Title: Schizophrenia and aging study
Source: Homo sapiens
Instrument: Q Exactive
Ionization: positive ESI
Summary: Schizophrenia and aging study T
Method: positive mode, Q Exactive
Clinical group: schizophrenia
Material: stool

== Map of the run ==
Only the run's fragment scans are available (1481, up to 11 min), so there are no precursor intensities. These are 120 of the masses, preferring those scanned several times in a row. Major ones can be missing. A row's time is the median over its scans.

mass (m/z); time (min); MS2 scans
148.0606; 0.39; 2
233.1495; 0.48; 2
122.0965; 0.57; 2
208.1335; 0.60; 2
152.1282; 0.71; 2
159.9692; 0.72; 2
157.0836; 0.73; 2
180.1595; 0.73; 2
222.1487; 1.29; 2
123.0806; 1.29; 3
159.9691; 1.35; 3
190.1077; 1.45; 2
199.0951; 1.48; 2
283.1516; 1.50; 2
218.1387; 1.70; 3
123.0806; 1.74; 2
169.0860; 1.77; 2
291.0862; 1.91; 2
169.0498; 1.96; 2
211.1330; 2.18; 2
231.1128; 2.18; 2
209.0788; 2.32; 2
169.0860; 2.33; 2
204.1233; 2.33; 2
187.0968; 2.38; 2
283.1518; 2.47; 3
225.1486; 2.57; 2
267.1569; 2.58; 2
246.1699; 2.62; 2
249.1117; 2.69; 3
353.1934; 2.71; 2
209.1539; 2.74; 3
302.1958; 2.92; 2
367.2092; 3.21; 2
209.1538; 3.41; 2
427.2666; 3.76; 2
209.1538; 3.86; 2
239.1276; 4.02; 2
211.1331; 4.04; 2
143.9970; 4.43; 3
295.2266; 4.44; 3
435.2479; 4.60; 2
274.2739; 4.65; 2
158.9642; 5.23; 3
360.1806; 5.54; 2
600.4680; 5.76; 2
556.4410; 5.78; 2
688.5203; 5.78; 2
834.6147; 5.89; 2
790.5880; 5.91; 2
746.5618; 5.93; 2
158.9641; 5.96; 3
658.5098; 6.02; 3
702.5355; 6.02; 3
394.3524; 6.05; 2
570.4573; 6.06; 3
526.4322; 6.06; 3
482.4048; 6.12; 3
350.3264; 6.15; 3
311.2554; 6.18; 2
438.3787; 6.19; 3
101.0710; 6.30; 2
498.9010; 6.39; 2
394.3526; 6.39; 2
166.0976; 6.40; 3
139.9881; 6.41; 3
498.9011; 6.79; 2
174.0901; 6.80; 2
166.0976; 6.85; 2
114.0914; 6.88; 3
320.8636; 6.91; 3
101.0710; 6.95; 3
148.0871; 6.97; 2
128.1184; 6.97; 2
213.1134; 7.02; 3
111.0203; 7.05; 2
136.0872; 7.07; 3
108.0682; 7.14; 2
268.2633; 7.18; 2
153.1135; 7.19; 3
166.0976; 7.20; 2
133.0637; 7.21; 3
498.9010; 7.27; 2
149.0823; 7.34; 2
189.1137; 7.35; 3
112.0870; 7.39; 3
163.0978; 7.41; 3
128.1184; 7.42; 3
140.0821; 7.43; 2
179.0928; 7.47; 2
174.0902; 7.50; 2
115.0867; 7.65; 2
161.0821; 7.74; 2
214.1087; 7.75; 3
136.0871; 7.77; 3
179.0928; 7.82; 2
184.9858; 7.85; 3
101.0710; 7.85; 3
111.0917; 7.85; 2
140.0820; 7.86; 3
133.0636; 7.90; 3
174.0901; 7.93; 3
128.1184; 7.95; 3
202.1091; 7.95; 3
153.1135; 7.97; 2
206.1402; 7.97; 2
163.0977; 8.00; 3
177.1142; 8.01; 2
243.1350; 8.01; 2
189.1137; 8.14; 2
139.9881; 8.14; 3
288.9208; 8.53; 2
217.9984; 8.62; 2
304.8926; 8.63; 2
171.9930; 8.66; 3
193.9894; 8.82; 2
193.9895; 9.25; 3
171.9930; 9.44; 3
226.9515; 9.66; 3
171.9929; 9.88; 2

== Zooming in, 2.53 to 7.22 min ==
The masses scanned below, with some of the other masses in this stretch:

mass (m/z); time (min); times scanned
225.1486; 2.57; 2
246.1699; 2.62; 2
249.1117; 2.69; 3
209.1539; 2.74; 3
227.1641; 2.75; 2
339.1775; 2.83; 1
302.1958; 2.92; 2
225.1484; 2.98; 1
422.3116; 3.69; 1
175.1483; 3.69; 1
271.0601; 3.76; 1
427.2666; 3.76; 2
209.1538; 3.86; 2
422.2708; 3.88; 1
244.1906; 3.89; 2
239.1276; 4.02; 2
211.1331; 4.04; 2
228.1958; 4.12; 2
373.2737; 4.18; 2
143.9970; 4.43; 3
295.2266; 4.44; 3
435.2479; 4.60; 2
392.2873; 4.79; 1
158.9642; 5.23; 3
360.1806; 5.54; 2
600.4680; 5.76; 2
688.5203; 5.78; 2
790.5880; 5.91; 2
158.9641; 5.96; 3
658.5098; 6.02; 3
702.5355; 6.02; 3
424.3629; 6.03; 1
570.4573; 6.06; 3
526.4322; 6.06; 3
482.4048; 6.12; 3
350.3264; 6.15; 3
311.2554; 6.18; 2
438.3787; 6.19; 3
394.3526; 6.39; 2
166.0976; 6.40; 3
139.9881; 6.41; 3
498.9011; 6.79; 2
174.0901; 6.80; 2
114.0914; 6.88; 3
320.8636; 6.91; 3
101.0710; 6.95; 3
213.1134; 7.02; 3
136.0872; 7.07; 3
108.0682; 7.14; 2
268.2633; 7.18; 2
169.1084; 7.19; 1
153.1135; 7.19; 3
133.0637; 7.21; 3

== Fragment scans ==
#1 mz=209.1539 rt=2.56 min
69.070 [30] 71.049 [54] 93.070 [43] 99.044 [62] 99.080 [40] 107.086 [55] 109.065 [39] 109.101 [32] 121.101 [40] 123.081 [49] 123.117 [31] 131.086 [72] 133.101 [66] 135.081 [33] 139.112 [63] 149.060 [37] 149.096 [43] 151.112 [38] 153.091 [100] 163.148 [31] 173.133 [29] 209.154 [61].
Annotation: The ion is C13H21O2+. Estimated probability 1.00.
Assigned peaks:
- 209.154 C13H21O2+ (precursor)
- 173.133 C13H17+ (loss of 2 H2O)
- 163.148 C12H19+ (loss of CH2O2)
- 153.091 C9H13O2+ (loss of C4H8)
- 151.112 C10H15O+ (loss of C3H6O)
- 149.096 C10H13O+ (loss of C3H8O)
- 139.112 C9H15O+ (loss of C4H6O)
- 135.081 C9H11O+ (loss of C4H10O)
- 133.101 C10H13+ (loss of C3H8O2)
- 131.086 C10H11+
- 123.117 C9H15+ (loss of C4H6O2)
- 123.081 C8H11O+ (loss of C5H10O)
- 121.101 C9H13+ (loss of C4H8O2)
- 109.101 C8H13+
- 109.065 C7H9O+
- 107.086 C8H11+
- 99.080 C6H11O+
- 99.044 C5H7O2+
- 93.070 C7H9+
- 71.049 C4H7O+
- 69.070 C5H9+

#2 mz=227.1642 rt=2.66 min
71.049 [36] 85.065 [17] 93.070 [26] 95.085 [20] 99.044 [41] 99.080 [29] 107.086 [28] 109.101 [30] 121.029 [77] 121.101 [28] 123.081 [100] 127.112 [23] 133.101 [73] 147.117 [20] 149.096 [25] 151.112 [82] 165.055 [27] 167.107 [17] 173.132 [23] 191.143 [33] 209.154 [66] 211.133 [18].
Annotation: Ion C13H23O3+, likely [M+H]+ of C13H22O3; structure open. Estimated probability 0.97.
Assigned peaks:
- 211.133 C12H19O3+ (loss of CH4)
- 209.154 C13H21O2+ (loss of H2O)
- 191.143 C13H19O+ (loss of 2 H2O)
- 173.132 C13H17+ (loss of 3 H2O)
- 167.107 C10H15O2+ (loss of C3H8O)
- 151.112 C10H15O+ (loss of C3H8O2)
- 149.096 C10H13O+
- 147.117 C11H15+
- 133.101 C10H13+
- 127.112 C8H15O+
- 123.081 C8H11O+
- 121.101 C9H13+
- 109.101 C8H13+
- 107.086 C8H11+
- 99.080 C6H11O+
- 99.044 C5H7O2+
- 95.085 C7H11+
- 93.070 C7H9+
- 85.065 C5H9O+
- 71.049 C4H7O+

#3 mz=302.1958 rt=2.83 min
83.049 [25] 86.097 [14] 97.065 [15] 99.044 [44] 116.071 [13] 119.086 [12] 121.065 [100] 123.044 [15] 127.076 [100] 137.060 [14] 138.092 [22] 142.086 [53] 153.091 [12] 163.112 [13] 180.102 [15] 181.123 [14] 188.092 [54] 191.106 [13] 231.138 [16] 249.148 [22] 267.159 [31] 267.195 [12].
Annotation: Ion C15H28NO5+, likely [M+H]+ of C15H27NO5; structure open. Estimated probability 0.77.
Assigned peaks:
- 267.159 C15H23O4+ (loss of H2O + NH3)
- 249.148 C15H21O3+ (loss of 2 H2O + NH3)
- 231.138 C15H19O2+
- 191.106 C12H15O2+
- 188.092 C8H14NO4+
- 181.123 C11H17O2+
- 163.112 C11H15O+
- 153.091 C9H13O2+
- 142.086 C7H12NO2+
- 138.092 C8H12NO+
- 137.060 C8H9O2+
- 127.076 C7H11O2+
- 123.044 C7H7O2+
- 121.065 C8H9O+
- 119.086 C9H11+
- 116.071 C5H10NO2+
- 99.044 C5H7O2+
- 97.065 C6H9O+
- 86.097 C5H12N+
- 83.049 C5H7O+

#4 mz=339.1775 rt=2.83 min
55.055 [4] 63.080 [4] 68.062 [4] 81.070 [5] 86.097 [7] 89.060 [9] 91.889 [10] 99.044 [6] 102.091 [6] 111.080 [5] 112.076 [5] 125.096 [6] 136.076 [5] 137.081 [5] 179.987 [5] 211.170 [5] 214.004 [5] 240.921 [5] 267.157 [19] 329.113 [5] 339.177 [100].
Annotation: Tentative composition C14H23N6O4+. Estimated probability 0.51.
Candidates for C14H22N6O4 [M+H]+, with the chance of each:
- 44% CNC(C(=O)OCCOCn1cnc2c(=O)[nH]c(N)nc21)C(C)C
- 56% not listed
Assigned peaks:
- 339.177 C14H23N6O4+ (precursor)
- 267.157 C11H19N6O2+ (loss of C3H4O2)
- 136.076 C8H10NO+
- 125.096 C8H13O+
- 112.076 C6H10NO+
- 111.080 C7H11O+
- 102.091 C5H12NO+
- 99.044 C5H7O2+
- 86.097 C5H12N+
- 81.070 C6H9+
- 55.055 C4H7+

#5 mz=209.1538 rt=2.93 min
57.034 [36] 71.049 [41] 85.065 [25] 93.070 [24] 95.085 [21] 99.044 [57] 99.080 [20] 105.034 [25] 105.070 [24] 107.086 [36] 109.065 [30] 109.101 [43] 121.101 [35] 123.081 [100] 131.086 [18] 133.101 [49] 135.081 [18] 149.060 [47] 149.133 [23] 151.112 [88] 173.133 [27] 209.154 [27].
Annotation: This mass peaks at the same time as that of scan 2, and the two masses fit one molecule, C13H22O3, as [M+H]+ there and [M+H-H2O]+ here. So this ion is probably C13H21O2+.
Assigned peaks:
- 209.154 C13H21O2+ (precursor)
- 173.133 C13H17+ (loss of 2 H2O)
- 151.112 C10H15O+ (loss of C3H6O)
- 149.133 C11H17+ (loss of C2H4O2)
- 135.081 C9H11O+ (loss of C4H10O)
- 133.101 C10H13+ (loss of C3H8O2)
- 131.086 C10H11+
- 123.081 C8H11O+ (loss of C5H10O)
- 121.101 C9H13+ (loss of C4H8O2)
- 109.101 C8H13+
- 109.065 C7H9O+
- 107.086 C8H11+
- 105.070 C8H9+
- 105.034 C7H5O+
- 99.080 C6H11O+
- 99.044 C5H7O2+
- 95.085 C7H11+
- 93.070 C7H9+
- 85.065 C5H9O+
- 71.049 C4H7O+
- 57.034 C3H5O+

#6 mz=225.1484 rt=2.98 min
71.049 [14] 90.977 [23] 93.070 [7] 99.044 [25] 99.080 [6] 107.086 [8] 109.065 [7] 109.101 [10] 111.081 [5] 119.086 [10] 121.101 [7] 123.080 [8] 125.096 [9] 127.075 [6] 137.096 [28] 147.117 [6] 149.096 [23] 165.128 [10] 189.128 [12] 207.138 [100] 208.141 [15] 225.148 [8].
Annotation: Ion C13H21O3+, likely [M+H]+ of C13H20O3; structure open. Estimated probability 0.88.
Assigned peaks:
- 225.148 C13H21O3+ (precursor)
- 207.138 C13H19O2+ (loss of H2O)
- 189.128 C13H17O+ (loss of 2 H2O)
- 165.128 C11H17O+ (loss of C2H4O2)
- 149.096 C10H13O+ (loss of C3H8O2)
- 147.117 C11H15+ (loss of C2H6O3)
- 137.096 C9H13O+ (loss of C4H8O2)
- 127.075 C7H11O2+ (loss of C6H10O)
- 125.096 C8H13O+
- 123.080 C8H11O+
- 121.101 C9H13+
- 119.086 C9H11+
- 111.081 C7H11O+
- 109.101 C8H13+
- 109.065 C7H9O+
- 107.086 C8H11+
- 99.080 C6H11O+
- 99.044 C5H7O2+
- 93.070 C7H9+
- 71.049 C4H7O+

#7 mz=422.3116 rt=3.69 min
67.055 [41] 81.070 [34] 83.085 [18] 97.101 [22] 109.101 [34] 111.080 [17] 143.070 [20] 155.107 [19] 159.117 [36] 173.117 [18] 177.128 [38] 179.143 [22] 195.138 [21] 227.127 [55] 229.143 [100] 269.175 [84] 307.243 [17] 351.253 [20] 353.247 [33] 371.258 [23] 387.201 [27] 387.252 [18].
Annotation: A weak lead: MG 18:1;O3, C21H40O7, [M+NH4]+. Estimated probability 0.50.
Assigned peaks:
- 351.253 C21H35O4+
- 229.143 C12H21O4+
- 227.127 C12H19O4+
- 195.138 C12H19O2+
- 179.143 C12H19O+
- 177.128 C12H17O+
- 173.117 C9H17O3+
- 159.117 C12H15+
- 155.107 C9H15O2+
- 143.070 C7H11O3+
- 111.080 C7H11O+
- 109.101 C8H13+
- 97.101 C7H13+
- 83.085 C6H11+
- 81.070 C6H9+
- 67.055 C5H7+

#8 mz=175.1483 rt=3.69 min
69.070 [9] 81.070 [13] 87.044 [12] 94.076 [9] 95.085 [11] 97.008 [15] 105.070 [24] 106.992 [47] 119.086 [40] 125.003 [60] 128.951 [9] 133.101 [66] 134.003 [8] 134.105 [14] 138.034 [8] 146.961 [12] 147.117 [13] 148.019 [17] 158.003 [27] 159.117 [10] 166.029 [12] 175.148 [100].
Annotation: The ion is C13H19+.

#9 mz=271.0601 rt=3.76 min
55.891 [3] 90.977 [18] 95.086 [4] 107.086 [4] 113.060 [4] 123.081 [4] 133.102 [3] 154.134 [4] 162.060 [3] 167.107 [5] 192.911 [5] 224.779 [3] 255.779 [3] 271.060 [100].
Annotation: By mass alone: 113.060 C6H9O2+. No formula scored well. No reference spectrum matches.

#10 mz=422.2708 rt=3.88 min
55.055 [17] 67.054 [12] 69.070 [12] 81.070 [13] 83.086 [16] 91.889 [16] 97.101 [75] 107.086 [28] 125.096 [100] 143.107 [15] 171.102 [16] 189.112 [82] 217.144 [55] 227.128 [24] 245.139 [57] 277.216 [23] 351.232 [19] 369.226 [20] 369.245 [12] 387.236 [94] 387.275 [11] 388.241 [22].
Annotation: By mass alone: 171.102 C9H15O3+, 143.107 C8H15O2+, 125.096 C8H13O+, 107.086 C8H11+, 97.101 C7H13+, 83.086 C6H11+, 81.070 C6H9+, 69.070 C5H9+, 67.054 C5H7+. No formula scored well. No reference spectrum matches.

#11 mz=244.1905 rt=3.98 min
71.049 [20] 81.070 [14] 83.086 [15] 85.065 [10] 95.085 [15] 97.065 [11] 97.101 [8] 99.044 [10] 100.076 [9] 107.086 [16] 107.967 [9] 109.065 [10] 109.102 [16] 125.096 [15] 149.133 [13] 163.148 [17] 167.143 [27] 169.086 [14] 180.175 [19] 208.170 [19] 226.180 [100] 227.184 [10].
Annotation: The ion is C13H26NO3+. Estimated probability 0.96.
Assigned peaks:
- 226.180 C13H24NO2+ (loss of H2O)
- 208.170 C13H22NO+ (loss of 2 H2O)
- 180.175 C12H22N+ (loss of CH2O2 + H2O)
- 167.143 C11H19O+ (loss of C2H7NO2)
- 163.148 C12H19+
- 149.133 C11H17+
- 125.096 C8H13O+
- 109.102 C8H13+
- 109.065 C7H9O+
- 107.086 C8H11+
- 100.076 C5H10NO+
- 99.044 C5H7O2+
- 97.101 C7H13+
- 97.065 C6H9O+
- 95.085 C7H11+
- 85.065 C5H9O+
- 83.086 C6H11+
- 81.070 C6H9+
- 71.049 C4H7O+

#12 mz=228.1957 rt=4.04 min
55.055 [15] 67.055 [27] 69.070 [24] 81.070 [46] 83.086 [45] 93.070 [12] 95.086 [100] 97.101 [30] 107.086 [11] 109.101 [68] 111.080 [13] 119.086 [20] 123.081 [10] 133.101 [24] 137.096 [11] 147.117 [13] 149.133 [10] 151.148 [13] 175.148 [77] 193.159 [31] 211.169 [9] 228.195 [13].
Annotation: The ion is C13H26NO2+. Estimated probability 1.00. Likely class: Fatty Acyls.
Assigned peaks:
- 228.195 C13H26NO2+ (precursor)
- 211.169 C13H23O2+ (loss of NH3)
- 193.159 C13H21O+ (loss of H2O + NH3)
- 175.148 C13H19+ (loss of 2 H2O + NH3)
- 151.148 C11H19+ (loss of C2H7NO2)
- 149.133 C11H17+
- 147.117 C11H15+
- 133.101 C10H13+
- 123.081 C8H11O+
- 119.086 C9H11+
- 111.080 C7H11O+
- 109.101 C8H13+
- 107.086 C8H11+
- 97.101 C7H13+
- 95.086 C7H11+
- 93.070 C7H9+
- 83.086 C6H11+
- 81.070 C6H9+
- 69.070 C5H9+
- 67.055 C5H7+
- 55.055 C4H7+

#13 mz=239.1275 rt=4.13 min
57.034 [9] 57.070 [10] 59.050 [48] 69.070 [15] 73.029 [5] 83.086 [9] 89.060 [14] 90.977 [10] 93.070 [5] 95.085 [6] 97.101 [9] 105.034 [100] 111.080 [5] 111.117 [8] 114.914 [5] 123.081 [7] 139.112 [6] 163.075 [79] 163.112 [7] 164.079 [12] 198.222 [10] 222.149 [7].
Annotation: Ion C13H19O4+, likely [M+H]+ of C13H18O4; structure open. Estimated probability 0.94. Likely class: Benzene and substituted derivatives.
Assigned peaks:
- 163.112 C11H15O+ (loss of C2H4O3)
- 163.075 C10H11O2+ (loss of C3H8O2)
- 139.112 C9H15O+
- 123.081 C8H11O+
- 111.117 C8H15+
- 111.080 C7H11O+
- 105.034 C7H5O+
- 97.101 C7H13+
- 95.085 C7H11+
- 93.070 C7H9+
- 89.060 C4H9O2+
- 83.086 C6H11+
- 73.029 C3H5O2+
- 69.070 C5H9+
- 59.050 C3H7O+
- 57.070 C4H9+
- 57.034 C3H5O+

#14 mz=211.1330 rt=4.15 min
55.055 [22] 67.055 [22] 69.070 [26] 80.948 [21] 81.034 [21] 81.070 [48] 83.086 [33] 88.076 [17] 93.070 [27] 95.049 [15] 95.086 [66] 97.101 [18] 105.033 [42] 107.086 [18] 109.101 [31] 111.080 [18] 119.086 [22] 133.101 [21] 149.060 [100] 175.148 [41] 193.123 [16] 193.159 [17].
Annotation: The ion is C12H19O3+. Estimated probability 1.00.
Assigned peaks:
- 193.123 C12H17O2+ (loss of H2O)
- 149.060 C9H9O2+
- 133.101 C10H13+ (loss of C2H6O3)
- 119.086 C9H11+ (loss of C3H8O3)
- 111.080 C7H11O+
- 109.101 C8H13+
- 107.086 C8H11+
- 105.033 C7H5O+
- 97.101 C7H13+
- 95.086 C7H11+
- 95.049 C6H7O+
- 93.070 C7H9+
- 83.086 C6H11+
- 81.070 C6H9+
- 81.034 C5H5O+
- 69.070 C5H9+
- 67.055 C5H7+
- 55.055 C4H7+

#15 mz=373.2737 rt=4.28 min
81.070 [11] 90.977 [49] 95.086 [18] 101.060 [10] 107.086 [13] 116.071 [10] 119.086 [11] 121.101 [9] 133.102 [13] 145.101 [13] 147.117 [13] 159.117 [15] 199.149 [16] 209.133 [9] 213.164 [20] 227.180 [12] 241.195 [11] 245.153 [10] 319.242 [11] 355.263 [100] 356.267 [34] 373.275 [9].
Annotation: cholic acid, CC(CCC(=O)O)C1CCC2C3C(O)CC4CC(O)CCC4(C)C3CC(O)C12C or a close isomer (C24H40O5, [M+H-2H2O]+). Estimated probability 0.93. Likely class: Steroids and steroid derivatives.
Candidates for C24H40O5 [M+H-2H2O]+, with the chance of each:
- 46% cholic acid, CC(CCC(=O)O)C1CCC2C3C(O)CC4CC(O)CCC4(C)C3CC(O)C12C
- 5% 1,3,12-Trihydroxycholan-24-oic acid, CC(CCC(=O)O)C1CCC2C3CCC4CC(O)CC(O)C4(C)C3CC(O)C12C
- 5% 3alpha,12alpha,15alpha-Trihydroxy-5beta-cholan-24-oic Acid, CC(CCC(=O)O)C1CC(O)C2C3CCC4CC(O)CCC4(C)C3CC(O)C12C
- 4% avicholic acid, CC(CCC(=O)O)C1C(O)CC2C3C(O)CC4CC(O)CCC4(C)C3CCC21C
- 4% 6a,12a-Dihydroxylithocholic acid, CC(CCC(=O)O)C1CCC2C3CC(O)C4CC(O)CCC4(C)C3CC(O)C12C
- 36% not listed
Assigned peaks:
- 373.275 C24H37O3+ (precursor)
- 355.263 C24H35O2+ (loss of H2O)
- 319.242 C24H31+ (loss of 3 H2O)
- 245.153 C16H21O2+
- 241.195 C18H25+
- 227.180 C17H23+
- 213.164 C16H21+
- 199.149 C15H19+
- 159.117 C12H15+
- 147.117 C11H15+
- 145.101 C11H13+
- 133.102 C10H13+
- 121.101 C9H13+
- 119.086 C9H11+
- 107.086 C8H11+
- 101.060 C5H9O2+
- 95.086 C7H11+
- 81.070 C6H9+

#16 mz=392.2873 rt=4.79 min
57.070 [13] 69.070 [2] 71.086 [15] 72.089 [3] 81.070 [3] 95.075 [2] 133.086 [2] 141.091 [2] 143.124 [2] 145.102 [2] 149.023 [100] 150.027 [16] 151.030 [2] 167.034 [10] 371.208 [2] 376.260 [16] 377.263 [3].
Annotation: [M+H]+ of C24H38O4; probably 12-Ketolithocholic acid, CC(CCC(=O)O)C1CCC2C3CCC4CC(O)CCC4(C)C3CC(=O)C12C or a near isomer. What was isolated is the M+1 isotope of that ion. Estimated probability 0.80.

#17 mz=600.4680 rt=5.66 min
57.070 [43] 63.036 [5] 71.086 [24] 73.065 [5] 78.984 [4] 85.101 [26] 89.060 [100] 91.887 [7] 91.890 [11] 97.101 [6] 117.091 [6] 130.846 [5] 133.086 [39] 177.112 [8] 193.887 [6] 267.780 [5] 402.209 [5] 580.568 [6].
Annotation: Tentative: Polidocanol (C30H62O10, [M+NH4]+), CCCCCCCCCCCCOCCOCCOCCOCCOCCOCCOCCOCCOCCO, or a close isomer. Chain isomers are possible. Class: Organic oxygen compounds / Organooxygen compounds.
Assigned peaks:
- 177.112 C8H17O4+
- 133.086 C6H13O3+
- 117.091 C6H13O2+
- 89.060 C4H9O2+
- 85.101 C6H13+
- 73.065 C4H9O+
- 71.086 C5H11+
- 57.070 C4H9+

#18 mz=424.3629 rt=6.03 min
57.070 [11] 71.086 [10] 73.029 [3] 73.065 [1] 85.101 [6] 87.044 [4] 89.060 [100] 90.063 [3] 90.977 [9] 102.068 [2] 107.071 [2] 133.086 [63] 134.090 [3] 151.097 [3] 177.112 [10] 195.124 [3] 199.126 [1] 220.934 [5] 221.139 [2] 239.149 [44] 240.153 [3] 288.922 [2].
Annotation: [M+NH4]+ of C22H46O6; probably Laureth-5, CCCCCCCCCCCCOCCOCCOCCOCCOCCO or a near isomer. Estimated probability 0.78. Likely class: Organooxygen compounds.
Candidates for C22H46O6 [M+NH4]+, with the chance of each:
- 49% Laureth-5, CCCCCCCCCCCCOCCOCCOCCOCCOCCO
- 17% CCCCCCCCCCC(C)OCCOCCOCCOCCOCCO
- 9% CCCCCCCCCC(CC)OCCOCCOCCOCCOCCO
- 4% CCCCCCCC(CCCC)OCCOCCOCCOCCOCCO
- 21% not listed
Assigned peaks:
- 239.149 C10H23O6+
- 85.101 C6H13+
- 71.086 C5H11+
- 57.070 C4H9+

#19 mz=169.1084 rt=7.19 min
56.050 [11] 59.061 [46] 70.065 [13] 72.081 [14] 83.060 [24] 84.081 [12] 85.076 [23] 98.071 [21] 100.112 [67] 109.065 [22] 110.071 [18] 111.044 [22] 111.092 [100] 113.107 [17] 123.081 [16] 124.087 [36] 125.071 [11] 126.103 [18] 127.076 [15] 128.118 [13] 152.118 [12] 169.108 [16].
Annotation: Tentative composition C7H13N4O+. Estimated probability 0.80.
Assigned peaks:
- 169.108 C7H13N4O+ (precursor)
- 126.103 C6H12N3+ (loss of HNCO)
- 125.071 C6H9N2O+ (loss of CH4N2)
- 124.087 C6H10N3+ (loss of CH3NO)
- 113.107 C6H13N2+ (loss of CN2O)
- 111.092 C6H11N2+ (loss of CH2N2O)
- 110.071 C5H8N3+ (loss of C2H5NO)
- 98.071 C4H8N3+ (loss of C3H5NO)
- 85.076 C4H9N2+ (loss of C3H4N2O)
- 84.081 C5H10N+ (loss of C2H3N3O)
- 83.060 C4H7N2+ (loss of C3H6N2O)
- 72.081 C4H10N+ (loss of C3H3N3O)
- 70.065 C4H8N+ (loss of C3H5N3O)
- 59.061 C2H7N2+
- 56.050 C3H6N+

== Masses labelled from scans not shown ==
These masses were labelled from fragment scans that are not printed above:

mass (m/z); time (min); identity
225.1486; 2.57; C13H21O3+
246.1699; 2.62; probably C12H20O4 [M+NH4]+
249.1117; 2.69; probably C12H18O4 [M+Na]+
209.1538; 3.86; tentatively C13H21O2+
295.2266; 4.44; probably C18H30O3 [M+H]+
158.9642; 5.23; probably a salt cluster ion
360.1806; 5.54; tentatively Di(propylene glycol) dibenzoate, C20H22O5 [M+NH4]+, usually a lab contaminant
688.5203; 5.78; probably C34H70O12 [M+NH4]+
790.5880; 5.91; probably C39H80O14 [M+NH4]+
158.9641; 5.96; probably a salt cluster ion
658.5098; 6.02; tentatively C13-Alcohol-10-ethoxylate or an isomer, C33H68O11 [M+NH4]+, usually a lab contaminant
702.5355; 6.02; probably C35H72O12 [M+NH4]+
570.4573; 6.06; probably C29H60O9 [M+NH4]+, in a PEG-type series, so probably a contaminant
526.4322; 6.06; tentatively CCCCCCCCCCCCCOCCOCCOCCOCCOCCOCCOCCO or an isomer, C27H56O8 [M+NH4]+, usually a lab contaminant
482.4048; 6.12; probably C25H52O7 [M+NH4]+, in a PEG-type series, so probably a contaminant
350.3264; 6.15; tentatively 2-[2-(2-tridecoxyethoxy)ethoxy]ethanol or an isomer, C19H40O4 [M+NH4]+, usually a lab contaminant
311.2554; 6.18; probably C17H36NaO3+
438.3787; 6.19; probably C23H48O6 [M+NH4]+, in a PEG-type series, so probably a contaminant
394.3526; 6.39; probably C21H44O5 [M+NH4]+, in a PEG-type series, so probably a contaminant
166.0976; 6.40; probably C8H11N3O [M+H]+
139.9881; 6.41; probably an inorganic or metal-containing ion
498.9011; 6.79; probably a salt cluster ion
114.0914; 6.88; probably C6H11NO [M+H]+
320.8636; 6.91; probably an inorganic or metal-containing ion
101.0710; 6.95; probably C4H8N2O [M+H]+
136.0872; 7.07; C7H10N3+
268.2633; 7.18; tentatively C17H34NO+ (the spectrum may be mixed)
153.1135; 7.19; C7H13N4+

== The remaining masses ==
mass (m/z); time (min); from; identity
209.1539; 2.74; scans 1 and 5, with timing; probably [M+H-H2O]+ of the molecule that gives 227.1641 (C13H22O3)
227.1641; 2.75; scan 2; probably C13H22O3 [M+H]+
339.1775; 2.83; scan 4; tentatively C14H23N6O4+
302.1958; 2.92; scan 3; probably C15H27NO5 [M+H]+
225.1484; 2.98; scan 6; probably C13H20O3 [M+H]+
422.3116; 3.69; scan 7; tentatively MG 18:1;O3, C21H40O7 [M+NH4]+
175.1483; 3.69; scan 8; probably C13H19+
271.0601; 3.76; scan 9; unknown
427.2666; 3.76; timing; probably [M+Na]+ of the molecule that gives 422.3116 (tentatively MG 18:1;O3)
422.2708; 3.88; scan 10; unknown
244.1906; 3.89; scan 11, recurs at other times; C13H26NO3+ (perhaps background, or a peak's tail)
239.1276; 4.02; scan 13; probably C13H18O4 [M+H]+
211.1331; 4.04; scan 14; C12H19O3+
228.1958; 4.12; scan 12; C13H26NO2+
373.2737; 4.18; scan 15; cholic acid or an isomer, C24H40O5 [M+H-2H2O]+
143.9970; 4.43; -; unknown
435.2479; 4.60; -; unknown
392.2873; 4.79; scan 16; perhaps an isotope peak of C24H39O4+
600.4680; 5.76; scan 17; tentatively Polidocanol or an isomer, C30H62O10 [M+NH4]+, usually a lab contaminant
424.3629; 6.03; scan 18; likely Laureth-5 or an isomer, C22H46O6 [M+NH4]+, usually a lab contaminant
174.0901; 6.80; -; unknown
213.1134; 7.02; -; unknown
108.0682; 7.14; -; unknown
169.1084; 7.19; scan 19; tentatively C7H13N4O+
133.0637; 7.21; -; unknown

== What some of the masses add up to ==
- At 2.75 min, 2 masses probably come from one molecule, C13H22O3: 227.1641 [M+H]+ and 209.1539 [M+H-H2O]+.
- At 3.69 min, 2 masses probably come from one molecule, tentatively MG 18:1;O3 (C21H40O7): 422.3116 [M+NH4]+ and 427.2666 [M+Na]+.